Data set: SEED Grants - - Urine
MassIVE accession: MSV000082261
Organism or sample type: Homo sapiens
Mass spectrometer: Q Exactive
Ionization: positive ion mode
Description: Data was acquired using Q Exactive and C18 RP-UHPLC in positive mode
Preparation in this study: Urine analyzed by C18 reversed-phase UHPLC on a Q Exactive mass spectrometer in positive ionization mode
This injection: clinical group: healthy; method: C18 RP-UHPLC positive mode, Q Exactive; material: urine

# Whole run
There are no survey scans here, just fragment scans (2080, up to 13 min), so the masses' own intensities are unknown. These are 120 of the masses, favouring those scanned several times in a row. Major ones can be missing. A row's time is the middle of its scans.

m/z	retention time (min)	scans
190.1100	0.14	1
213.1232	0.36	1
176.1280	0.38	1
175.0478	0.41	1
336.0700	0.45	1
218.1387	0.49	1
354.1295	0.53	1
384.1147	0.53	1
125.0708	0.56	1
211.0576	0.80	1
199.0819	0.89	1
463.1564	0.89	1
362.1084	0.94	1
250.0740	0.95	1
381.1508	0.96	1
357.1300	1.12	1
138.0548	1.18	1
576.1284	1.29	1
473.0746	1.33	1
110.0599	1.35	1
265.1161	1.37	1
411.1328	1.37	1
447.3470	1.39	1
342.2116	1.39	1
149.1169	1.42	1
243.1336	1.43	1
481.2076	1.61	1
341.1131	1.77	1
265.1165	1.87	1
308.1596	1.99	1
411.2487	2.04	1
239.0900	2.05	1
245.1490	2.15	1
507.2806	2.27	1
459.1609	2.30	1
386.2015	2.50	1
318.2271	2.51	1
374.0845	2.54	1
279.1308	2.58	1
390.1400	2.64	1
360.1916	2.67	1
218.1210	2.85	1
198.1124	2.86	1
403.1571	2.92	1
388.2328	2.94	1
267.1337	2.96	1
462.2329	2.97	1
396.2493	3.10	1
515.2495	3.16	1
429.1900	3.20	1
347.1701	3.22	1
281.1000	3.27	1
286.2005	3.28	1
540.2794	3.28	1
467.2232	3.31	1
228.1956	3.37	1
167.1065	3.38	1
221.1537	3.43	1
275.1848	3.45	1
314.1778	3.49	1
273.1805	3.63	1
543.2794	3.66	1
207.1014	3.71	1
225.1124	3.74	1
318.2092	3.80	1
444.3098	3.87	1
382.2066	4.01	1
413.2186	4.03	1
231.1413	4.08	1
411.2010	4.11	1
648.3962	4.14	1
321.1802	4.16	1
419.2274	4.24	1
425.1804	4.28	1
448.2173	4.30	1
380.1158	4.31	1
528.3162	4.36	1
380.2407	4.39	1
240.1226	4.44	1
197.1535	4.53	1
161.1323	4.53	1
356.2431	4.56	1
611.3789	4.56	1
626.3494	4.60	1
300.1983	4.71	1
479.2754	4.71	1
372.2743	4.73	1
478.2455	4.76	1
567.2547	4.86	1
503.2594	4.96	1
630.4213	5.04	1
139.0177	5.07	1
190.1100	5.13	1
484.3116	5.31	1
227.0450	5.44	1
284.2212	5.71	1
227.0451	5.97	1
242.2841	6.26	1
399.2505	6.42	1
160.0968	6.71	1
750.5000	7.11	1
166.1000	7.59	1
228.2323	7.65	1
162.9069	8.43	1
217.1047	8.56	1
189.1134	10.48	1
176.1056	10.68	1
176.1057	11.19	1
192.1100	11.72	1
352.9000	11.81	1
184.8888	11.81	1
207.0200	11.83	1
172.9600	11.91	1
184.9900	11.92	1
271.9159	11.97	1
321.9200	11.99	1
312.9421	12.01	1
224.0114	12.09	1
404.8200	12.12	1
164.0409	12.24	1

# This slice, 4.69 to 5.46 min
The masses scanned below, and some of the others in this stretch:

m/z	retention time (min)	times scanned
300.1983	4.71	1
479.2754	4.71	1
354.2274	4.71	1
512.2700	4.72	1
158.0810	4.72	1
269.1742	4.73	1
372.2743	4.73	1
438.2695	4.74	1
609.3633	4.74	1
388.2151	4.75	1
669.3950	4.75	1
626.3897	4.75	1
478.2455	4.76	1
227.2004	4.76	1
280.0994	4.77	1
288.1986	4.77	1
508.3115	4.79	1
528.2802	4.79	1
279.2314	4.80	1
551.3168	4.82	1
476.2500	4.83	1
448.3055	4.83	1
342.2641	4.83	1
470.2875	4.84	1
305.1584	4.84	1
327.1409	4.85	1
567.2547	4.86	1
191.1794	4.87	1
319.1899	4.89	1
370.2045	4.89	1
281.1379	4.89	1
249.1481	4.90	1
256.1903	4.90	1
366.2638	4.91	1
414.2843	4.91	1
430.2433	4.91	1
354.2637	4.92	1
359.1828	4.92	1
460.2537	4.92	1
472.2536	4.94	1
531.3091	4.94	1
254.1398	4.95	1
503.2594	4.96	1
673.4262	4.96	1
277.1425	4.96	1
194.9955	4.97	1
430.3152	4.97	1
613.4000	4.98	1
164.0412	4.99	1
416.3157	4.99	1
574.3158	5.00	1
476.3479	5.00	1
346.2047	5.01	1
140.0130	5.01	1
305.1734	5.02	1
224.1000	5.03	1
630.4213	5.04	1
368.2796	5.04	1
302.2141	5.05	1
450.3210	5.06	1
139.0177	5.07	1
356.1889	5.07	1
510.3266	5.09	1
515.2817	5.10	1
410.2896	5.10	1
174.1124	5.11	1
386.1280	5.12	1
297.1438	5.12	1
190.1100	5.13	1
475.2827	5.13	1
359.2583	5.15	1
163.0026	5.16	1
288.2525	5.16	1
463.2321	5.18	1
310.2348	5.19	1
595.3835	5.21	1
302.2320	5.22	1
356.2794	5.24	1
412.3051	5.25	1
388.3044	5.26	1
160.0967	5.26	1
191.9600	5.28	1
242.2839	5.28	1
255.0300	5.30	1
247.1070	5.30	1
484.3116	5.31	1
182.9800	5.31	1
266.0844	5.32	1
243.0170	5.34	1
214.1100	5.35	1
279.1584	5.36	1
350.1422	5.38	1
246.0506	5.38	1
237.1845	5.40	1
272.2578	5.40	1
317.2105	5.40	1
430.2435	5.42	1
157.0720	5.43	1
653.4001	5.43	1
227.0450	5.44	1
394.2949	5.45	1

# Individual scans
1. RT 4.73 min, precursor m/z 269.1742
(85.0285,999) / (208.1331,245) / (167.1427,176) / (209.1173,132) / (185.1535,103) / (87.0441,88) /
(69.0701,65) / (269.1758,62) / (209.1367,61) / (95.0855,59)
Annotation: Composition C15H25O4+; not identified further.
Annotated peaks:
  m/z 69.0701 C5H9+
  m/z 85.0285 C4H5O2+ (C11H20O2 lost)
  m/z 87.0441 C4H7O2+ (C11H18O2 lost)
  m/z 95.0855 C7H11+ (C8H14O4 lost)
  m/z 167.1427 C11H19O+ (C4H6O3 lost)
  m/z 185.1535 C11H21O2+ (C4H4O2 lost)
  m/z 209.1173 C12H17O3+ (C3H8O lost)
  m/z 269.1758 precursor

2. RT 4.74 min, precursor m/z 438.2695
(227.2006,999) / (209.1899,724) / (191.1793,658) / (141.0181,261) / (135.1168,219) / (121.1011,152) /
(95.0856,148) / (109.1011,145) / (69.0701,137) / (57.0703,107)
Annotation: Ion C20H40NO9+, likely [M+NH4]+ of C20H36O9; structure open.
Annotated peaks:
  m/z 57.0703 C4H9+
  m/z 69.0701 C5H9+
  m/z 95.0856 C7H11+
  m/z 109.1011 C8H13+
  m/z 121.1011 C9H13+
  m/z 135.1168 C10H15+
  m/z 141.0181 C6H5O4+
  m/z 191.1793 C14H23+
  m/z 209.1899 C14H25O+
  m/z 227.2006 C14H27O2+

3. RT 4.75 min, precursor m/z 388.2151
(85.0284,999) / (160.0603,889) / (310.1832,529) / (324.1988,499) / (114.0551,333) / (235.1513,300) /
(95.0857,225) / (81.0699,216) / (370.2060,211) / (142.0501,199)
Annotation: Ion C19H34NO5S+; neutral C19H33NO5S, RDBE 4; structure open.
Annotated peaks:
  m/z 81.0699 C6H9+
  m/z 85.0284 C4H5O2+
  m/z 95.0857 C7H11+
  m/z 114.0551 C5H8NO2+
  m/z 142.0501 C6H8NO3+
  m/z 160.0603 C6H10NO4+
  m/z 235.1513 C15H23S+ (C4H11NO5 lost)
  m/z 310.1832 C17H28NO2S+ (C2H6O3 lost)
  m/z 324.1988 C18H30NO2S+ (CH2O2 + H2O lost)
  m/z 370.2060 C19H32NO4S+ (H2O lost)

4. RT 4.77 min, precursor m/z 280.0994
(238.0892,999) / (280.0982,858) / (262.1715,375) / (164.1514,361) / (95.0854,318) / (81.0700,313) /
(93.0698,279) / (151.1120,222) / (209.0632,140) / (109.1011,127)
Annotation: Neutral losses: C2H2O to 238.0892. Small ions: 151.1120 C10H15O+, 109.1011 C8H13+, 95.0854 C7H11+, 93.0698 C7H9+, 81.0700 C6H9+.

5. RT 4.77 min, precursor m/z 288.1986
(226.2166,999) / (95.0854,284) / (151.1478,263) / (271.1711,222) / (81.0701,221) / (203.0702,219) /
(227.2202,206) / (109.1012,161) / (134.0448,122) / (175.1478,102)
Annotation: Ion formula probably C15H30NO2S+.
Annotated peaks:
  m/z 81.0701 C6H9+
  m/z 95.0854 C7H11+ (C8H19NO2S lost)
  m/z 109.1012 C8H13+ (C7H17NO2S lost)
  m/z 151.1478 C11H19+ (C4H11NO2S lost)
  m/z 175.1478 C13H19+
  m/z 226.2166 C14H28NO+ (CH2OS lost)

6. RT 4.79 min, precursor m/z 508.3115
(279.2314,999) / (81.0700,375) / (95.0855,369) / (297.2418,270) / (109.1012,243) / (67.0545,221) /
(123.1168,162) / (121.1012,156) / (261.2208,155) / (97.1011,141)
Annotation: Ion C24H46NO10+, likely [M+NH4]+ of C24H42O10; structure open. Likely class: Fatty Acyls.
Annotated peaks:
  m/z 67.0545 C5H7+
  m/z 81.0700 C6H9+
  m/z 95.0855 C7H11+
  m/z 97.1011 C7H13+
  m/z 109.1012 C8H13+
  m/z 121.1012 C9H13+
  m/z 123.1168 C9H15+
  m/z 261.2208 C18H29O+
  m/z 279.2314 C18H31O2+
  m/z 297.2418 C18H33O3+
Chance of each structure for C24H42O10 [M+NH4]+:
  12-Hydroxy-13-O-glucuronoside-octadec-9Z-enoate, CCCCCC(O)C(CC=CCCCCCCCC(=O)O)OC1OC(C(=O)O)C(O)C(O)C1O: 11%
  12-O-Glucuronoside-13-hydroxyoctadec-9Z-enoate, CCCCCC(OC1OC(C(=O)O)C(O)C(O)C1O)C(O)CC=CCCCCCCCC(=O)O: 11%
  9-Hydroxy-10-O-glucuronoside-12Z-octadecenoate, CCCCCC=CCC(OC1OC(C(=O)O)C(O)C(O)C1O)C(O)CCCCCCCC(=O)O: 6%
  10-Hydroxy-octadec-12Z-enoate-9-glucuronide, CCCCCC=CCC(O)C(CCCCCCCC(=O)O)OC1OC(C(=O)O)C(O)C(O)C1O: 4%
  other: 68%

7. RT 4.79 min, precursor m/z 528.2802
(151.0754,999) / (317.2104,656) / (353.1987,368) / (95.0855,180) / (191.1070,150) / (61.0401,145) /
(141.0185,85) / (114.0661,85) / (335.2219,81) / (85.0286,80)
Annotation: Ion C26H42NO10+, likely [M+NH4]+ of C26H38O10; structure open. Likely class: Organooxygen compounds.
Annotated peaks:
  m/z 85.0286 C4H5O2+
  m/z 95.0855 C7H11+
  m/z 141.0185 C6H5O4+
  m/z 151.0754 C9H11O2+
  m/z 191.1070 C12H15O2+
  m/z 317.2104 C20H29O3+
  m/z 335.2219 C20H31O4+ (C6H11NO6 lost)

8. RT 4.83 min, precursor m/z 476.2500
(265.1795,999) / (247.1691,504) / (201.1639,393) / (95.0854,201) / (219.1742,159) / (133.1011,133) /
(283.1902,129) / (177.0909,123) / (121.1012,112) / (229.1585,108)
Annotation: Ion C22H38NO10+, likely [M+NH4]+ of C22H34O10; structure open.
Annotated peaks:
  m/z 95.0854 C7H11+
  m/z 121.1012 C9H13+
  m/z 133.1011 C10H13+
  m/z 177.0909 C11H13O2+
  m/z 201.1639 C15H21+
  m/z 219.1742 C15H23O+
  m/z 229.1585 C16H21O+
  m/z 247.1691 C16H23O2+
  m/z 265.1795 C16H25O3+
  m/z 283.1902 C16H27O4+ (C6H11NO6 lost)

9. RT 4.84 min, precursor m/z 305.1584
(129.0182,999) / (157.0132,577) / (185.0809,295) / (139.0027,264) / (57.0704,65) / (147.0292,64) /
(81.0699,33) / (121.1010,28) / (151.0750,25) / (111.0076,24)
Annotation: Tentatively 5-butoxy-3-butoxycarbonyl-3-hydroxy-5-oxopentanoic acid, CCCCOC(=O)CC(O)(CC(=O)O)C(=O)OCCCC or a related isomer (C14H24O7, [M+H]+).
Annotated peaks:
  m/z 57.0704 C4H9+
  m/z 129.0182 C5H5O4+ (C9H20O3 lost)
  m/z 147.0292 C5H7O5+ (C9H18O2 lost)
  m/z 157.0132 C6H5O5+
  m/z 185.0809 C9H13O4+ (C5H12O3 lost)
Chance of each structure for C14H24O7 [M+H]+:
  5-butoxy-3-butoxycarbonyl-3-hydroxy-5-oxopentanoic acid, CCCCOC(=O)CC(O)(CC(=O)O)C(=O)OCCCC: 36%
  1,3-Dibutyl citrate, CCCCOC(=O)CC(O)(CC(=O)OCCCC)C(=O)O: 22%
  CCCCOC(=O)CC(O)(CC(=O)OCC)C(=O)OCC: 3%
  other: 39%

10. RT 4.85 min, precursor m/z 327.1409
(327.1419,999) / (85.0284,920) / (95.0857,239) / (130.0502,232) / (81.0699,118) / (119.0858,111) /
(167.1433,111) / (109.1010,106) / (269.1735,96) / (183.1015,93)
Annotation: Appears at about the same time as scan 9, and the two masses fit one molecule, C14H24O7, as [M+H]+ there and [M+Na]+ here. So this ion is probably C14H24NaO7+.
Annotated peaks:
  m/z 81.0699 C6H9+
  m/z 85.0284 C4H5O2+
  m/z 95.0857 C7H11+
  m/z 109.1010 C8H13+
  m/z 119.0858 C9H11+
  m/z 167.1433 C11H19O+ (C3H5NaO6 lost)
  m/z 183.1015 C10H15O3+ (C4H9NaO4 lost)
  m/z 327.1419 precursor
Chance of each structure for C14H24O7 [M+Na]+:
  1,3-Dibutyl citrate, CCCCOC(=O)CC(O)(CC(=O)OCCCC)C(=O)O: 14%
  CC(C)COC(=O)CC(O)(CC(=O)OCC(C)C)C(=O)O: 4%
  other: 82%

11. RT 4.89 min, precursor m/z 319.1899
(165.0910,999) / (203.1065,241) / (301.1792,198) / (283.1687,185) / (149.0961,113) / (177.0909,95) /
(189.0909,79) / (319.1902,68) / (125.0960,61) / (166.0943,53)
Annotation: Composition C19H27O4+; not identified further.
Annotated peaks:
  m/z 125.0960 C8H13O+ (C11H14O3 lost)
  m/z 149.0961 C10H13O+ (C9H14O3 lost)
  m/z 165.0910 C10H13O2+ (C9H14O2 lost)
  m/z 177.0909 C11H13O2+ (C8H14O2 lost)
  m/z 189.0909 C12H13O2+ (C7H14O2 lost)
  m/z 203.1065 C13H15O2+ (C6H12O2 lost)
  m/z 283.1687 C19H23O2+ (2 H2O lost)
  m/z 301.1792 C19H25O3+ (H2O lost)
  m/z 319.1902 precursor

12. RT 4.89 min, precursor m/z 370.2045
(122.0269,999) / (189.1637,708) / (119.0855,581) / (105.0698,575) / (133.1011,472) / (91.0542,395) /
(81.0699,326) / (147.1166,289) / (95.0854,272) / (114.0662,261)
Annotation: Ion C19H32NO4S+, likely [M+H]+ of C19H31NO4S; structure open.
Annotated peaks:
  m/z 81.0699 C6H9+
  m/z 91.0542 C7H7+
  m/z 95.0854 C7H11+
  m/z 105.0698 C8H9+
  m/z 119.0855 C9H11+
  m/z 122.0269 C3H8NO2S+
  m/z 133.1011 C10H13+
  m/z 147.1166 C11H15+
  m/z 189.1637 C14H21+ (C5H11NO4S lost)
Chance of each structure for C19H31NO4S [M+H]+:
  CCCCCCCC=CC=CC=CC(CC(=O)O)SCC(N)C(=O)O (in silico): 14%
  other: 86%

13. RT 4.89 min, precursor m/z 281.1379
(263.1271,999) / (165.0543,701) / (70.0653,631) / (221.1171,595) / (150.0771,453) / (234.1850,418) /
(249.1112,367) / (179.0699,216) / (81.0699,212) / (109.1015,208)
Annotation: Neutral losses: H2O to 263.1271, CH4O to 249.1112, C2H4O2 to 221.1171. Small ions: 109.1015 C8H13+, 81.0699 C6H9+, 70.0653 C4H8N+. Often a marker: 70.0653 (proline immonium); isomers are possible.

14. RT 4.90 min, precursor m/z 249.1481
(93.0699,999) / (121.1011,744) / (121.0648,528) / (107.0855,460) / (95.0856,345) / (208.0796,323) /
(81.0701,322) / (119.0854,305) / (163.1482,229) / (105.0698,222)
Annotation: Ion C15H21O3+, likely [M+H]+ of C15H20O3; structure open.
Annotated peaks:
  m/z 81.0701 C6H9+ (C9H12O3 lost)
  m/z 93.0699 C7H9+ (C8H12O3 lost)
  m/z 95.0856 C7H11+ (C8H10O3 lost)
  m/z 105.0698 C8H9+ (C7H12O3 lost)
  m/z 107.0855 C8H11+ (C7H10O3 lost)
  m/z 119.0854 C9H11+ (C6H10O3 lost)
  m/z 121.0648 C8H9O+ (C7H12O2 lost)
  m/z 121.1011 C9H13+ (C6H8O3 lost)
  m/z 163.1482 C12H19+ (C3H2O3 lost)

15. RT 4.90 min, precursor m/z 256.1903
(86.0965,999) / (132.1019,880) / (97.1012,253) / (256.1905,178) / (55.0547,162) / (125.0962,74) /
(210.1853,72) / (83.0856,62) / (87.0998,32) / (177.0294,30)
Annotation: Ion C14H26NO3+, likely [M+H]+ of C14H25NO3; structure open. Likely class: Carboxylic acids and derivatives.
Annotated peaks:
  m/z 55.0547 C4H7+
  m/z 83.0856 C6H11+ (C8H15NO3 lost)
  m/z 86.0965 C5H12N+ (C9H14O3 lost)
  m/z 97.1012 C7H13+ (C7H13NO3 lost)
  m/z 125.0962 C8H13O+ (C6H13NO2 lost)
  m/z 132.1019 C6H14NO2+ (C8H12O lost)
  m/z 210.1853 C13H24NO+ (CH2O2 lost)
  m/z 256.1905 precursor

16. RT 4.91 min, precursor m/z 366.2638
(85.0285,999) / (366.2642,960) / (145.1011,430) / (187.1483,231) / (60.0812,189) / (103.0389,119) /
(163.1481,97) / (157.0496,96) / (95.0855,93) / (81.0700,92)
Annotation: CAR 14:3, C21H35NO4, [M+H]+; acylcarnitine by its class-specific fragments.
Annotated peaks:
  m/z 60.0812 C3H10N+
  m/z 81.0700 C6H9+
  m/z 85.0285 C4H5O2+
  m/z 95.0855 C7H11+
  m/z 103.0389 C4H7O3+
  m/z 145.1011 C11H13+
  m/z 157.0496 C7H9O4+
  m/z 163.1481 C12H19+
  m/z 187.1483 C14H19+ (C7H17NO4 lost)
  m/z 366.2642 precursor

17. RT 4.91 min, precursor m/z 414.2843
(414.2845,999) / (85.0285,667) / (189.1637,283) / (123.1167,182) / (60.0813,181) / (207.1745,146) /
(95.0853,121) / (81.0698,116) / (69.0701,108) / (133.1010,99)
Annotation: Level 3: CAR 15:2;O2 | C22H39NO6 | [M+H]+. Only the carbons, unsaturation and extra oxygens of the chain are known.
Annotated peaks:
  m/z 60.0813 C3H10N+
  m/z 69.0701 C5H9+
  m/z 81.0698 C6H9+
  m/z 85.0285 C4H5O2+
  m/z 95.0853 C7H11+
  m/z 123.1167 C9H15+
  m/z 133.1010 C10H13+
  m/z 189.1637 C14H21+
  m/z 207.1745 C14H23O+
  m/z 414.2845 precursor

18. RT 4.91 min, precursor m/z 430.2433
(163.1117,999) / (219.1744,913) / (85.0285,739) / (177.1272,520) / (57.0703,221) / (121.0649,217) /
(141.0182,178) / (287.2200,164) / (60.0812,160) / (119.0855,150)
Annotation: Ion C21H36NO8+, likely [M+NH4]+ of C21H32O8; structure open.
Annotated peaks:
  m/z 57.0703 C4H9+
  m/z 85.0285 C4H5O2+
  m/z 119.0855 C9H11+
  m/z 121.0649 C8H9O+
  m/z 141.0182 C6H5O4+
  m/z 163.1117 C11H15O+
  m/z 177.1272 C12H17O+
  m/z 219.1744 C15H23O+

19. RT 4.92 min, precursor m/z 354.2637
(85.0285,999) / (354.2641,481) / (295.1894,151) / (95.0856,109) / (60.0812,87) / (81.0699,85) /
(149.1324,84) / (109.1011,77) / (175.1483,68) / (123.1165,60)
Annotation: acylcarnitine; CAR 13:2; C20H35NO4; [M+H]+.
Annotated peaks:
  m/z 60.0812 C3H10N+
  m/z 81.0699 C6H9+
  m/z 85.0285 C4H5O2+
  m/z 95.0856 C7H11+
  m/z 109.1011 C8H13+
  m/z 123.1165 C9H15+
  m/z 149.1324 C11H17+
  m/z 175.1483 C13H19+ (C7H17NO4 lost)
  m/z 295.1894 C17H27O4+ (C3H9N lost)
  m/z 354.2641 precursor

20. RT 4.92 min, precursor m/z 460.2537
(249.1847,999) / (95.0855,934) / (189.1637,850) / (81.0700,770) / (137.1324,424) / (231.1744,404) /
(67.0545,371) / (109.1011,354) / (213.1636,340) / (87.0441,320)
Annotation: Ion C22H38NO9+, likely [M+NH4]+ of C22H34O9; structure open.
Annotated peaks:
  m/z 67.0545 C5H7+
  m/z 81.0700 C6H9+
  m/z 87.0441 C4H7O2+
  m/z 95.0855 C7H11+
  m/z 109.1011 C8H13+
  m/z 137.1324 C10H17+
  m/z 189.1637 C14H21+
  m/z 213.1636 C16H21+
  m/z 231.1744 C16H23O+
  m/z 249.1847 C16H25O2+

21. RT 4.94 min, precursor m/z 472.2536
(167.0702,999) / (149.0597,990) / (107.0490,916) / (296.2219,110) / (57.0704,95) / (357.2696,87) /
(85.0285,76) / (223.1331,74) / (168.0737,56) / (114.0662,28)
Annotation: Ion C23H38NO9+, likely [M+NH4]+ of C23H34O9; structure open.
Annotated peaks:
  m/z 57.0704 C4H9+
  m/z 85.0285 C4H5O2+
  m/z 107.0490 C7H7O+
  m/z 149.0597 C9H9O2+
  m/z 167.0702 C9H11O3+
  m/z 223.1331 C13H19O3+
  m/z 296.2219 C17H30NO3+ (C6H8O6 lost)
Chance of each structure for C23H34O9 [M+NH4]+:
  CC(C)(C)c1cc(CCC(=O)OC2OC(C(=O)O)C(O)C(O)C2O)cc(C(C)(C)C)c1O (in silico): 19%
  other: 81%

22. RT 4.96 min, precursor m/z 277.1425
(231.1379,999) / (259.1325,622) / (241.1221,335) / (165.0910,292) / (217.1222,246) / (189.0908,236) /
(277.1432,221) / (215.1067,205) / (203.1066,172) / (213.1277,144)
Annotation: Ion C16H21O4+, likely [M+H]+ of C16H20O4; structure open.
Annotated peaks:
  m/z 165.0910 C10H13O2+ (C6H8O2 lost)
  m/z 189.0908 C12H13O2+ (C4H8O2 lost)
  m/z 203.1066 C13H15O2+ (C3H6O2 lost)
  m/z 213.1277 C15H17O+ (CH2O2 + H2O lost)
  m/z 215.1067 C14H15O2+ (C2H6O2 lost)
  m/z 217.1222 C14H17O2+ (C2H4O2 lost)
  m/z 231.1379 C15H19O2+ (CH2O2 lost)
  m/z 241.1221 C16H17O2+ (2 H2O lost)
  m/z 259.1325 C16H19O3+ (H2O lost)
  m/z 277.1432 precursor
Chance of each structure:
  CC1=C(C)C(=O)C(CCC2(C)CCC(=O)O2)=C(C)C1=O as [M+H]+: 21%
  CC(=CCC1=C(C)C(=O)C(C)=C(C)C1=O)CCC(=O)O as [M+H]+: 16%
  Tocopheronic acid, CC1=C(C)C(=O)C(CCC(C)(O)CCC(=O)O)=C(C)C1=O as [M+H-H2O]+: 7%
  other: 56%

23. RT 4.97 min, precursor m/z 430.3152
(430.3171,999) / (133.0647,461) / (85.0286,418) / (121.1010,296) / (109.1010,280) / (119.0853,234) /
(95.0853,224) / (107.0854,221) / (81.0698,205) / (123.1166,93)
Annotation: [M+H]+ of CAR 16:1;O2, C23H43NO6 (rule-based lipid annotation).
Annotated peaks:
  m/z 81.0698 C6H9+
  m/z 85.0286 C4H5O2+
  m/z 95.0853 C7H11+
  m/z 107.0854 C8H11+
  m/z 109.1010 C8H13+
  m/z 119.0853 C9H11+
  m/z 121.1010 C9H13+
  m/z 123.1166 C9H15+
  m/z 133.0647 C9H9O+
  m/z 430.3171 precursor

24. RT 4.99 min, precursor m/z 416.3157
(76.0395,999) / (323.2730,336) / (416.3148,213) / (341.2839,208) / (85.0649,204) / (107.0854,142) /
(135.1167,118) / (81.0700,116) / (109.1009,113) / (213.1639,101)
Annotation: Composition C26H42NO3+; not identified further. Likely class: Steroids and steroid derivatives.
Annotated peaks:
  m/z 76.0395 C2H6NO2+
  m/z 81.0700 C6H9+
  m/z 85.0649 C5H9O+
  m/z 107.0854 C8H11+
  m/z 109.1009 C8H13+
  m/z 135.1167 C10H15+
  m/z 213.1639 C16H21+
  m/z 323.2730 C24H35+ (C2H7NO3 lost)
  m/z 341.2839 C24H37O+ (C2H5NO2 lost)
  m/z 416.3148 precursor

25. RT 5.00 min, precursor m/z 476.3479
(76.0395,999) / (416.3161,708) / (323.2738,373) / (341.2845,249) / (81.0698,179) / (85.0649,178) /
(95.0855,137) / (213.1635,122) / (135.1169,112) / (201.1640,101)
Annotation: Ion C27H46N3O4+, likely [M+H]+ of C27H45N3O4; structure open. Likely class: Steroids and steroid derivatives.
Annotated peaks:
  m/z 76.0395 C2H6NO2+
  m/z 81.0698 C6H9+
  m/z 85.0649 C5H9O+
  m/z 95.0855 C7H11+
  m/z 135.1169 C10H15+
  m/z 201.1640 C15H21+
  m/z 213.1635 C16H21+
  m/z 323.2738 C24H35+ (C3H11N3O4 lost)
  m/z 341.2845 C24H37O+ (C3H9N3O3 lost)
  m/z 416.3161 C26H42NO3+ (CH4N2O lost)
Chance of each structure for C27H45N3O4 [M+H]+:
  CC(CCC(=O)NCC(=O)O)C1CCC2C3CCC4CC(NC(N)=O)CCC4(C)C3CCC12C (in silico): 15%
  other: 85%

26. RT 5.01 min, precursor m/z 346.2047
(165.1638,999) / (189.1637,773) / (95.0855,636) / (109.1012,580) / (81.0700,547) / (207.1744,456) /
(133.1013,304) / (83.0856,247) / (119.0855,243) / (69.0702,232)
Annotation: Composition C17H32NO4S+; not identified further.
Annotated peaks:
  m/z 69.0702 C5H9+
  m/z 81.0700 C6H9+
  m/z 83.0856 C6H11+
  m/z 95.0855 C7H11+
  m/z 109.1012 C8H13+
  m/z 119.0855 C9H11+
  m/z 133.1013 C10H13+
  m/z 165.1638 C12H21+ (C5H11NO4S lost)
  m/z 189.1637 C14H21+
  m/z 207.1744 C14H23O+ (C3H9NO3S lost)

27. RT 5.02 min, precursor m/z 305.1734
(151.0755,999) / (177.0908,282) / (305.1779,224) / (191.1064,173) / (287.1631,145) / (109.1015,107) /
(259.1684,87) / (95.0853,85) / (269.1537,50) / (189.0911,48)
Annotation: Composition C18H25O4+; not identified further.
Annotated peaks:
  m/z 95.0853 C7H11+
  m/z 109.1015 C8H13+ (C10H12O4 lost)
  m/z 151.0755 C9H11O2+ (C9H14O2 lost)
  m/z 177.0908 C11H13O2+ (C7H12O2 lost)
  m/z 189.0911 C12H13O2+ (C6H12O2 lost)
  m/z 191.1064 C12H15O2+ (C6H10O2 lost)
  m/z 259.1684 C17H23O2+ (CH2O2 lost)
  m/z 269.1537 C18H21O2+ (2 H2O lost)
  m/z 287.1631 C18H23O3+ (H2O lost)
  m/z 305.1779 precursor

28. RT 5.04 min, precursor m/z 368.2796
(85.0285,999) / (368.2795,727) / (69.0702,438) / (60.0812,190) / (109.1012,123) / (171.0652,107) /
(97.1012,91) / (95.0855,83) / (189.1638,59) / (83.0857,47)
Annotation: acylcarnitine; CAR 14:2; C21H37NO4; [M+H]+. The chain is known only by its carbons and double bonds.
Annotated peaks:
  m/z 60.0812 C3H10N+
  m/z 69.0702 C5H9+
  m/z 83.0857 C6H11+
  m/z 85.0285 C4H5O2+
  m/z 95.0855 C7H11+
  m/z 97.1012 C7H13+
  m/z 109.1012 C8H13+
  m/z 171.0652 C8H11O4+ (C13H27N lost)
  m/z 189.1638 C14H21+ (C7H17NO4 lost)
  m/z 368.2795 precursor

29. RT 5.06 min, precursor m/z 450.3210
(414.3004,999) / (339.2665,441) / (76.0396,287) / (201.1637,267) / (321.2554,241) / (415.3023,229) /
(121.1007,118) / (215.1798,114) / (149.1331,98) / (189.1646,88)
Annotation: Glycoursodeoxycholic acid, CC(CCC(=O)NCC(=O)O)C1CCC2C3C(O)CC4CC(O)CCC4(C)C3CCC12C or a close isomer (C26H43NO5, [M+H]+). Likely class: Steroids and steroid derivatives.
Annotated peaks:
  m/z 76.0396 C2H6NO2+
  m/z 121.1007 C9H13+
  m/z 149.1331 C11H17+
  m/z 189.1646 C14H21+
  m/z 201.1637 C15H21+
  m/z 215.1798 C16H23+
  m/z 414.3004 C26H40NO3+ (2 H2O lost)
Chance of each structure for C26H43NO5 [M+H]+:
  Glycoursodeoxycholic acid, CC(CCC(=O)NCC(=O)O)C1CCC2C3C(O)CC4CC(O)CCC4(C)C3CCC12C: 21%
  glycodeoxycholic acid, CC(CCC(=O)NCC(=O)O)C1CCC2C3CCC4CC(O)CCC4(C)C3CC(O)C12C: 10%
  Glycohyodeoxycholic acid, CC(CCC(=O)NCC(=O)O)C1CCC2C3CC(O)C4CC(O)CCC4(C)C3CCC12C: 5%
  other: 64%

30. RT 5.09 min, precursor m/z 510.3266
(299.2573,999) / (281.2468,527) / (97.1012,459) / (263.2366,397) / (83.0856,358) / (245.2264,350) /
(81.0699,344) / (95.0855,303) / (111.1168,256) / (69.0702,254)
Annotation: Ion C24H48NO10+, likely [M+NH4]+ of C24H44O10; structure open.
Annotated peaks:
  m/z 69.0702 C5H9+
  m/z 81.0699 C6H9+
  m/z 83.0856 C6H11+
  m/z 95.0855 C7H11+
  m/z 97.1012 C7H13+
  m/z 111.1168 C8H15+
  m/z 245.2264 C18H29+
  m/z 263.2366 C18H31O+
  m/z 281.2468 C18H33O2+
  m/z 299.2573 C18H35O3+

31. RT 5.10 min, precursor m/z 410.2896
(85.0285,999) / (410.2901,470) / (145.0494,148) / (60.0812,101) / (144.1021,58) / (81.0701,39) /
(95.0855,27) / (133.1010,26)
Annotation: [M+H]+ of CAR 16:3;O, C23H39NO5 (rule-based lipid annotation).
Annotated peaks:
  m/z 60.0812 C3H10N+
  m/z 85.0285 C4H5O2+
  m/z 144.1021 C7H14NO2+
  m/z 145.0494 C6H9O4+
  m/z 410.2901 precursor

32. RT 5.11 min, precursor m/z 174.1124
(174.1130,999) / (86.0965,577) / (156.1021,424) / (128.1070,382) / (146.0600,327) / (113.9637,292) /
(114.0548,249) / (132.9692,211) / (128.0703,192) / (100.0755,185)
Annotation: Ion C8H16NO3+, likely [M+H]+ of C8H15NO3; structure open.
Annotated peaks:
  m/z 86.0965 C5H12N+ (C3H4O3 lost)
  m/z 100.0755 C5H10NO+ (C3H6O2 lost)
  m/z 114.0548 C5H8NO2+ (C3H8O lost)
  m/z 128.0703 C6H10NO2+ (C2H6O lost)
  m/z 128.1070 C7H14NO+ (CH2O2 lost)
  m/z 156.1021 C8H14NO2+ (H2O lost)
  m/z 174.1130 precursor

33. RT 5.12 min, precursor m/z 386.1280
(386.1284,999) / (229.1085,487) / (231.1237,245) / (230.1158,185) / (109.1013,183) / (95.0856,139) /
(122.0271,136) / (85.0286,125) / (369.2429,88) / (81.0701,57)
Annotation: Ion C18H20N5O3S+, likely [M+H]+ of C18H19N5O3S; structure open.
Annotated peaks:
  m/z 81.0701 C6H9+
  m/z 85.0286 C4H5O2+
  m/z 95.0856 C7H11+
  m/z 109.1013 C8H13+
  m/z 122.0271 C3H8NO2S+
  m/z 229.1085 C12H13N4O+ (C6H7NO2S lost)
  m/z 230.1158 C12H14N4O+•
  m/z 231.1237 C12H15N4O+ (C6H5NO2S lost)
  m/z 386.1284 precursor
Chance of each structure for C18H19N5O3S [M+H]+:
  Nc1ccc(S(=O)(=O)Nc2nc3ccccc3nc2N2CCOCC2)cc1: 16%
  other: 84%

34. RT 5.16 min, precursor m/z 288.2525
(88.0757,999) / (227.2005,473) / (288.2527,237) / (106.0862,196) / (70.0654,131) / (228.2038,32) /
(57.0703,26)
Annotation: [M+H]+ of Lauryl diethanolamide (C16H33NO3); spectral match. CCCCCCCCCCCC(=O)N(CCO)CCO Chain, branch and double-bond positions are not determined.
Annotated peaks:
  m/z 70.0654 C4H8N+
  m/z 88.0757 C4H10NO+
  m/z 106.0862 C4H12NO2+ (C12H22O lost)
  m/z 227.2005 C14H27O2+ (C2H7NO lost)
  m/z 288.2527 precursor

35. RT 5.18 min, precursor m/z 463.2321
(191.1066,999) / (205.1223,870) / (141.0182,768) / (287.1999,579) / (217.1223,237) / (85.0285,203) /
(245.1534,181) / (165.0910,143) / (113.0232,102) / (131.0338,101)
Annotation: Composition C25H35O8+; not identified further.
Annotated peaks:
  m/z 85.0285 C4H5O2+
  m/z 113.0232 C5H5O3+
  m/z 131.0338 C5H7O4+
  m/z 141.0182 C6H5O4+
  m/z 165.0910 C10H13O2+
  m/z 191.1066 C12H15O2+
  m/z 205.1223 C13H17O2+
  m/z 217.1223 C14H17O2+
  m/z 245.1534 C16H21O2+
  m/z 287.1999 C19H27O2+ (C6H8O6 lost)

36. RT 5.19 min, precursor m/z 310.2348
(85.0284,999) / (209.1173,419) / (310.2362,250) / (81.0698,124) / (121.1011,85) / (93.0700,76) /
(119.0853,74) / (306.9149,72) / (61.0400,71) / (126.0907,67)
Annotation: Elutes with scan 34, and together they fit one molecule, C16H33NO3, as [M+H]+ there and [M+Na]+ here. The ion is then C16H33NNaO3+.
Annotated peaks:
  m/z 81.0698 C6H9+
  m/z 85.0284 C4H5O2+
  m/z 93.0700 C7H9+
  m/z 119.0853 C9H11+
  m/z 121.1011 C9H13+
  m/z 126.0907 C7H12NO+
  m/z 310.2362 precursor

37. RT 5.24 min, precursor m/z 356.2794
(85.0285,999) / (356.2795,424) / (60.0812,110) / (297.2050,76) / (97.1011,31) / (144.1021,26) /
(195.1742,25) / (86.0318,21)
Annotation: CAR 13:1, C20H37NO4, [M+H]+; acylcarnitine by its class-specific fragments.
Annotated peaks:
  m/z 60.0812 C3H10N+
  m/z 85.0285 C4H5O2+
  m/z 297.2050 C17H29O4+ (C3H9N lost)
  m/z 356.2795 precursor

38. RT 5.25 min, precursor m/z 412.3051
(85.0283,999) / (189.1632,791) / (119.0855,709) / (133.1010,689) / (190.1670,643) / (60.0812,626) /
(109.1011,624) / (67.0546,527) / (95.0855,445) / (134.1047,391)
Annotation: Lipid: CAR 16:2;O (C23H41NO5, [M+H]+).
Annotated peaks:
  m/z 60.0812 C3H10N+
  m/z 67.0546 C5H7+
  m/z 85.0283 C4H5O2+
  m/z 95.0855 C7H11+
  m/z 109.1011 C8H13+
  m/z 119.0855 C9H11+
  m/z 133.1010 C10H13+
  m/z 189.1632 C14H21+

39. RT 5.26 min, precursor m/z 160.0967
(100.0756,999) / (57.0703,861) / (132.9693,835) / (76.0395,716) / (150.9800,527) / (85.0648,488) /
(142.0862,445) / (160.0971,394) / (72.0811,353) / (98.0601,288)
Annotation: Ion C7H14NO3+, likely [M+H]+ of C7H13NO3; structure open.
Annotated peaks:
  m/z 57.0703 C4H9+ (C3H5NO3 lost)
  m/z 72.0811 C4H10N+ (C3H4O3 lost)
  m/z 76.0395 C2H6NO2+ (C5H8O lost)
  m/z 85.0648 C5H9O+ (C2H5NO2 lost)
  m/z 98.0601 C5H8NO+ (C2H6O2 lost)
  m/z 100.0756 C5H10NO+ (C2H4O2 lost)
  m/z 142.0862 C7H12NO2+ (H2O lost)
  m/z 160.0971 precursor
Chance of each structure for C7H13NO3 [M+H]+:
  Gly-C5:0, CCCCC(=O)NCC(=O)O: 8%
  Isovalerylglycine, CC(C)CC(=O)NCC(=O)O: 4%
  2-methylbutyrylglycine, CCC(C)C(=O)NCC(=O)O: 3%
  other: 85%

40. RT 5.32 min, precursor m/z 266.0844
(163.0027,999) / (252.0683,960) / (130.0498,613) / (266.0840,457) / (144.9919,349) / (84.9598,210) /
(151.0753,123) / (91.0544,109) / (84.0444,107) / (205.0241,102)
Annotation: Small ions: 130.0498 C5H8NO3+, 91.0544 C7H7+, 84.0444 C4H6NO+.

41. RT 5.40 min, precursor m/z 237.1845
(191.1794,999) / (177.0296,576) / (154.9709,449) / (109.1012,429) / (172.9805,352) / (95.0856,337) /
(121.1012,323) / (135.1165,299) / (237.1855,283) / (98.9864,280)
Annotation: Ion C15H25O2+, likely [M+H]+ of C15H24O2; structure open.
Annotated peaks:
  m/z 95.0856 C7H11+ (C8H14O2 lost)
  m/z 109.1012 C8H13+ (C7H12O2 lost)
  m/z 121.1012 C9H13+ (C6H12O2 lost)
  m/z 135.1165 C10H15+ (C5H10O2 lost)
  m/z 191.1794 C14H23+ (CH2O2 lost)
  m/z 237.1855 precursor
Chance of each structure for C15H24O2 [M+H]+:
  farnesoic acid, CC(C)=CCCC(C)=CCCC(C)=CC(=O)O: 26%
  Sanghuanglin, C=C1CCCC(C)(C)C1CCC(C)=CC(=O)O: 6%
  3,5,6,10-tetramethylundeca-2,4,9-trienoic acid, CC(C)=CCCC(C)C(C)=CC(C)=CC(=O)O: 4%
  other: 64%

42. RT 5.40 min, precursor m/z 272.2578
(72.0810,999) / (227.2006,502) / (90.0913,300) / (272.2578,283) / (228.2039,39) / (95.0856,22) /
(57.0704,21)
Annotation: Level 3: related to the [M+H]+ ion of Lauryl diethanolamide, CCCCCCCCCCCC(=O)N(CCO)CCO, with -O (-15.9949 Da). So [M+H]+ of C16H33NO2. Most simply one oxygen fewer (a deoxy form), position undetermined. The scaffold is a hypothesis.
Annotated peaks:
  m/z 57.0704 C4H9+
  m/z 72.0810 C4H10N+
  m/z 90.0913 C4H12NO+ (C12H22O lost)
  m/z 95.0856 C7H11+
  m/z 227.2006 C14H27O2+ (C2H7N lost)
  m/z 272.2578 precursor

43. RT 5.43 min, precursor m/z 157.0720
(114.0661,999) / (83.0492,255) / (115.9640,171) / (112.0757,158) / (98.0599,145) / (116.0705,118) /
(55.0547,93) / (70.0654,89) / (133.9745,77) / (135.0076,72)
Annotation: Ion C5H9N4O2+, likely [M+H]+ of C5H8N4O2; structure open.
Annotated peaks:
  m/z 70.0654 C4H8N+ (CHN3O2 lost)
  m/z 114.0661 C4H8N3O+ (HNCO lost)

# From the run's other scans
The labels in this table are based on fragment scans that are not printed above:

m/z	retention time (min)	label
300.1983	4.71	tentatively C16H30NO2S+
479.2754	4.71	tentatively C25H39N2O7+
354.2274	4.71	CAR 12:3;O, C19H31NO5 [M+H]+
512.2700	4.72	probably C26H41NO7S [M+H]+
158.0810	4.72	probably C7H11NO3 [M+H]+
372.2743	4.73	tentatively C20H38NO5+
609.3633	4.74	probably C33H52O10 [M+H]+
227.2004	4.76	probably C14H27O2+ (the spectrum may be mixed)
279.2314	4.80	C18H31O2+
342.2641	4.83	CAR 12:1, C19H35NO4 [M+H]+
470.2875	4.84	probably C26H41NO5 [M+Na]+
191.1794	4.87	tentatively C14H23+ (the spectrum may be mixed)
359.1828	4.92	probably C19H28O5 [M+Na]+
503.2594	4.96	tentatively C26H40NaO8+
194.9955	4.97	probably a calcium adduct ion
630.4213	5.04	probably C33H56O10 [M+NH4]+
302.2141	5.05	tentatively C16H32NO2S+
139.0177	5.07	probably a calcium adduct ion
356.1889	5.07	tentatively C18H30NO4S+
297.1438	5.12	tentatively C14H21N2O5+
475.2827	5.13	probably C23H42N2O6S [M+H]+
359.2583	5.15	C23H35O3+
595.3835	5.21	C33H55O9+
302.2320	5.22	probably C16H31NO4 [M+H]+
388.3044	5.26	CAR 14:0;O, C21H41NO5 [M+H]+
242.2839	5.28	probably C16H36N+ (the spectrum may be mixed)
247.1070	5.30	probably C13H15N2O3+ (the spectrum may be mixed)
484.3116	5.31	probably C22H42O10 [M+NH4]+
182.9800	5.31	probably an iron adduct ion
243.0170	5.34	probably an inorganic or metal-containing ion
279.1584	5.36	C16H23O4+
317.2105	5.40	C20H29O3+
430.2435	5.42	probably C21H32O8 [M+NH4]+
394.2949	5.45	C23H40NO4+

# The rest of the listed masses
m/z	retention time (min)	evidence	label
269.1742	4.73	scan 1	C15H25O4+
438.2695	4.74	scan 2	probably C20H36O9 [M+NH4]+
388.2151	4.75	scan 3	C19H34NO5S+
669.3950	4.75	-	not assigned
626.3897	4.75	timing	probably [M+NH4]+ of the molecule that gives 609.3633 (C33H52O10)
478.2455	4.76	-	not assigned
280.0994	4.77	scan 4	not assigned
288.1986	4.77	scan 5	tentatively C15H30NO2S+
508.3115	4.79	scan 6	probably C24H42O10 [M+NH4]+
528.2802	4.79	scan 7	probably C26H38O10 [M+NH4]+
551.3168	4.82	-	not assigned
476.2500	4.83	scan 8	probably C22H34O10 [M+NH4]+
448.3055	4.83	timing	probably [M+H]+ of the molecule that gives 470.2875 (C26H41NO5)
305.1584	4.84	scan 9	tentatively 5-butoxy-3-butoxycarbonyl-3-hydroxy-5-oxopentanoic acid or an isomer, C14H24O7 [M+H]+
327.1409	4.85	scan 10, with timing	probably [M+Na]+ of the molecule that gives 305.1584 (C14H24O7)
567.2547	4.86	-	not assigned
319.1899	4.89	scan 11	C19H27O4+
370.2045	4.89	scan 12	probably C19H31NO4S [M+H]+
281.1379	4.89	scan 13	not assigned
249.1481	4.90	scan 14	probably C15H20O3 [M+H]+
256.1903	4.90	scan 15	probably C14H25NO3 [M+H]+
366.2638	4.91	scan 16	CAR 14:3, C21H35NO4 [M+H]+
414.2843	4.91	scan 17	CAR 15:2;O2, C22H39NO6 [M+H]+
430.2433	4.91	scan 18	probably C21H32O8 [M+NH4]+
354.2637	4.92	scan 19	CAR 13:2, C20H35NO4 [M+H]+
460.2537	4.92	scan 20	probably C22H34O9 [M+NH4]+
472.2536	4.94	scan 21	probably C23H34O9 [M+NH4]+
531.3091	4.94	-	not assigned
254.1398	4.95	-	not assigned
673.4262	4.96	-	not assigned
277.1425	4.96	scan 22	probably C16H20O4 [M+H]+
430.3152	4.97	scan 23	CAR 16:1;O2, C23H43NO6 [M+H]+
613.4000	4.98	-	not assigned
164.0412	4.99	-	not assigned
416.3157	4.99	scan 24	C26H42NO3+
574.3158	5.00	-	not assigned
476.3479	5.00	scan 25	probably C27H45N3O4 [M+H]+
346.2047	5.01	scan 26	C17H32NO4S+
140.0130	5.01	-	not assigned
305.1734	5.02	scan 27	C18H25O4+
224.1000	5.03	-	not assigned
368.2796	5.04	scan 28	CAR 14:2, C21H37NO4 [M+H]+
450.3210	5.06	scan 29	Glycoursodeoxycholic acid or an isomer, C26H43NO5 [M+H]+
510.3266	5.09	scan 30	probably C24H44O10 [M+NH4]+
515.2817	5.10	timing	probably [M+Na]+ of the molecule that gives 510.3266 (C24H44O10)
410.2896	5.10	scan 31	CAR 16:3;O, C23H39NO5 [M+H]+
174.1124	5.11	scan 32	probably C8H15NO3 [M+H]+
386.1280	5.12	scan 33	probably C18H19N5O3S [M+H]+
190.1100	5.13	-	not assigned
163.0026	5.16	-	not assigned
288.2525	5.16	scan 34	putatively Lauryl diethanolamide or an isomer, C16H33NO3 [M+H]+, usually a lab contaminant
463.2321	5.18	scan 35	C25H35O8+
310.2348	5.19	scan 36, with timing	probably [M+Na]+ of the molecule that gives 288.2525 (putatively Lauryl diethanolamide or an isomer), usually a lab contaminant
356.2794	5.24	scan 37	CAR 13:1, C20H37NO4 [M+H]+
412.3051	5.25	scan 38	CAR 16:2;O, C23H41NO5 [M+H]+
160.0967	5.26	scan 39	probably C7H13NO3 [M+H]+
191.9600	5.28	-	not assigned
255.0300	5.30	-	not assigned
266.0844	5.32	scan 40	not assigned
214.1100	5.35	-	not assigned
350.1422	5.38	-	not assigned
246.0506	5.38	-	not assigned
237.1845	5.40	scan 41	probably C15H24O2 [M+H]+
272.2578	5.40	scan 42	probably C16H33NO2 [M+H]+
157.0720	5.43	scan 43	probably C5H8N4O2 [M+H]+
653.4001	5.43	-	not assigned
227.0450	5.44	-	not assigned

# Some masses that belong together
- At 4.74 min, 2 masses probably come from one molecule, C33H52O10: 609.3633 [M+H]+ and 626.3897 [M+NH4]+.
- At 4.84 min, 2 masses probably come from one molecule, C26H41NO5: 470.2875 [M+Na]+ and 448.3055 [M+H]+.
- At 4.84 min, 2 masses probably come from one molecule, tentatively 5-butoxy-3-butoxycarbonyl-3-hydroxy-5-oxopentanoic acid or an isomer (C14H24O7): 305.1584 [M+H]+ and 327.1409 [M+Na]+.
- At 5.09 min, 2 masses probably come from one molecule, C24H44O10: 510.3266 [M+NH4]+ and 515.2817 [M+Na]+.
- At 5.16 min, 2 masses probably come from one molecule, putatively Lauryl diethanolamide or an isomer (C16H33NO3), usually a lab contaminant: 288.2525 [M+H]+ and 310.2348 [M+Na]+.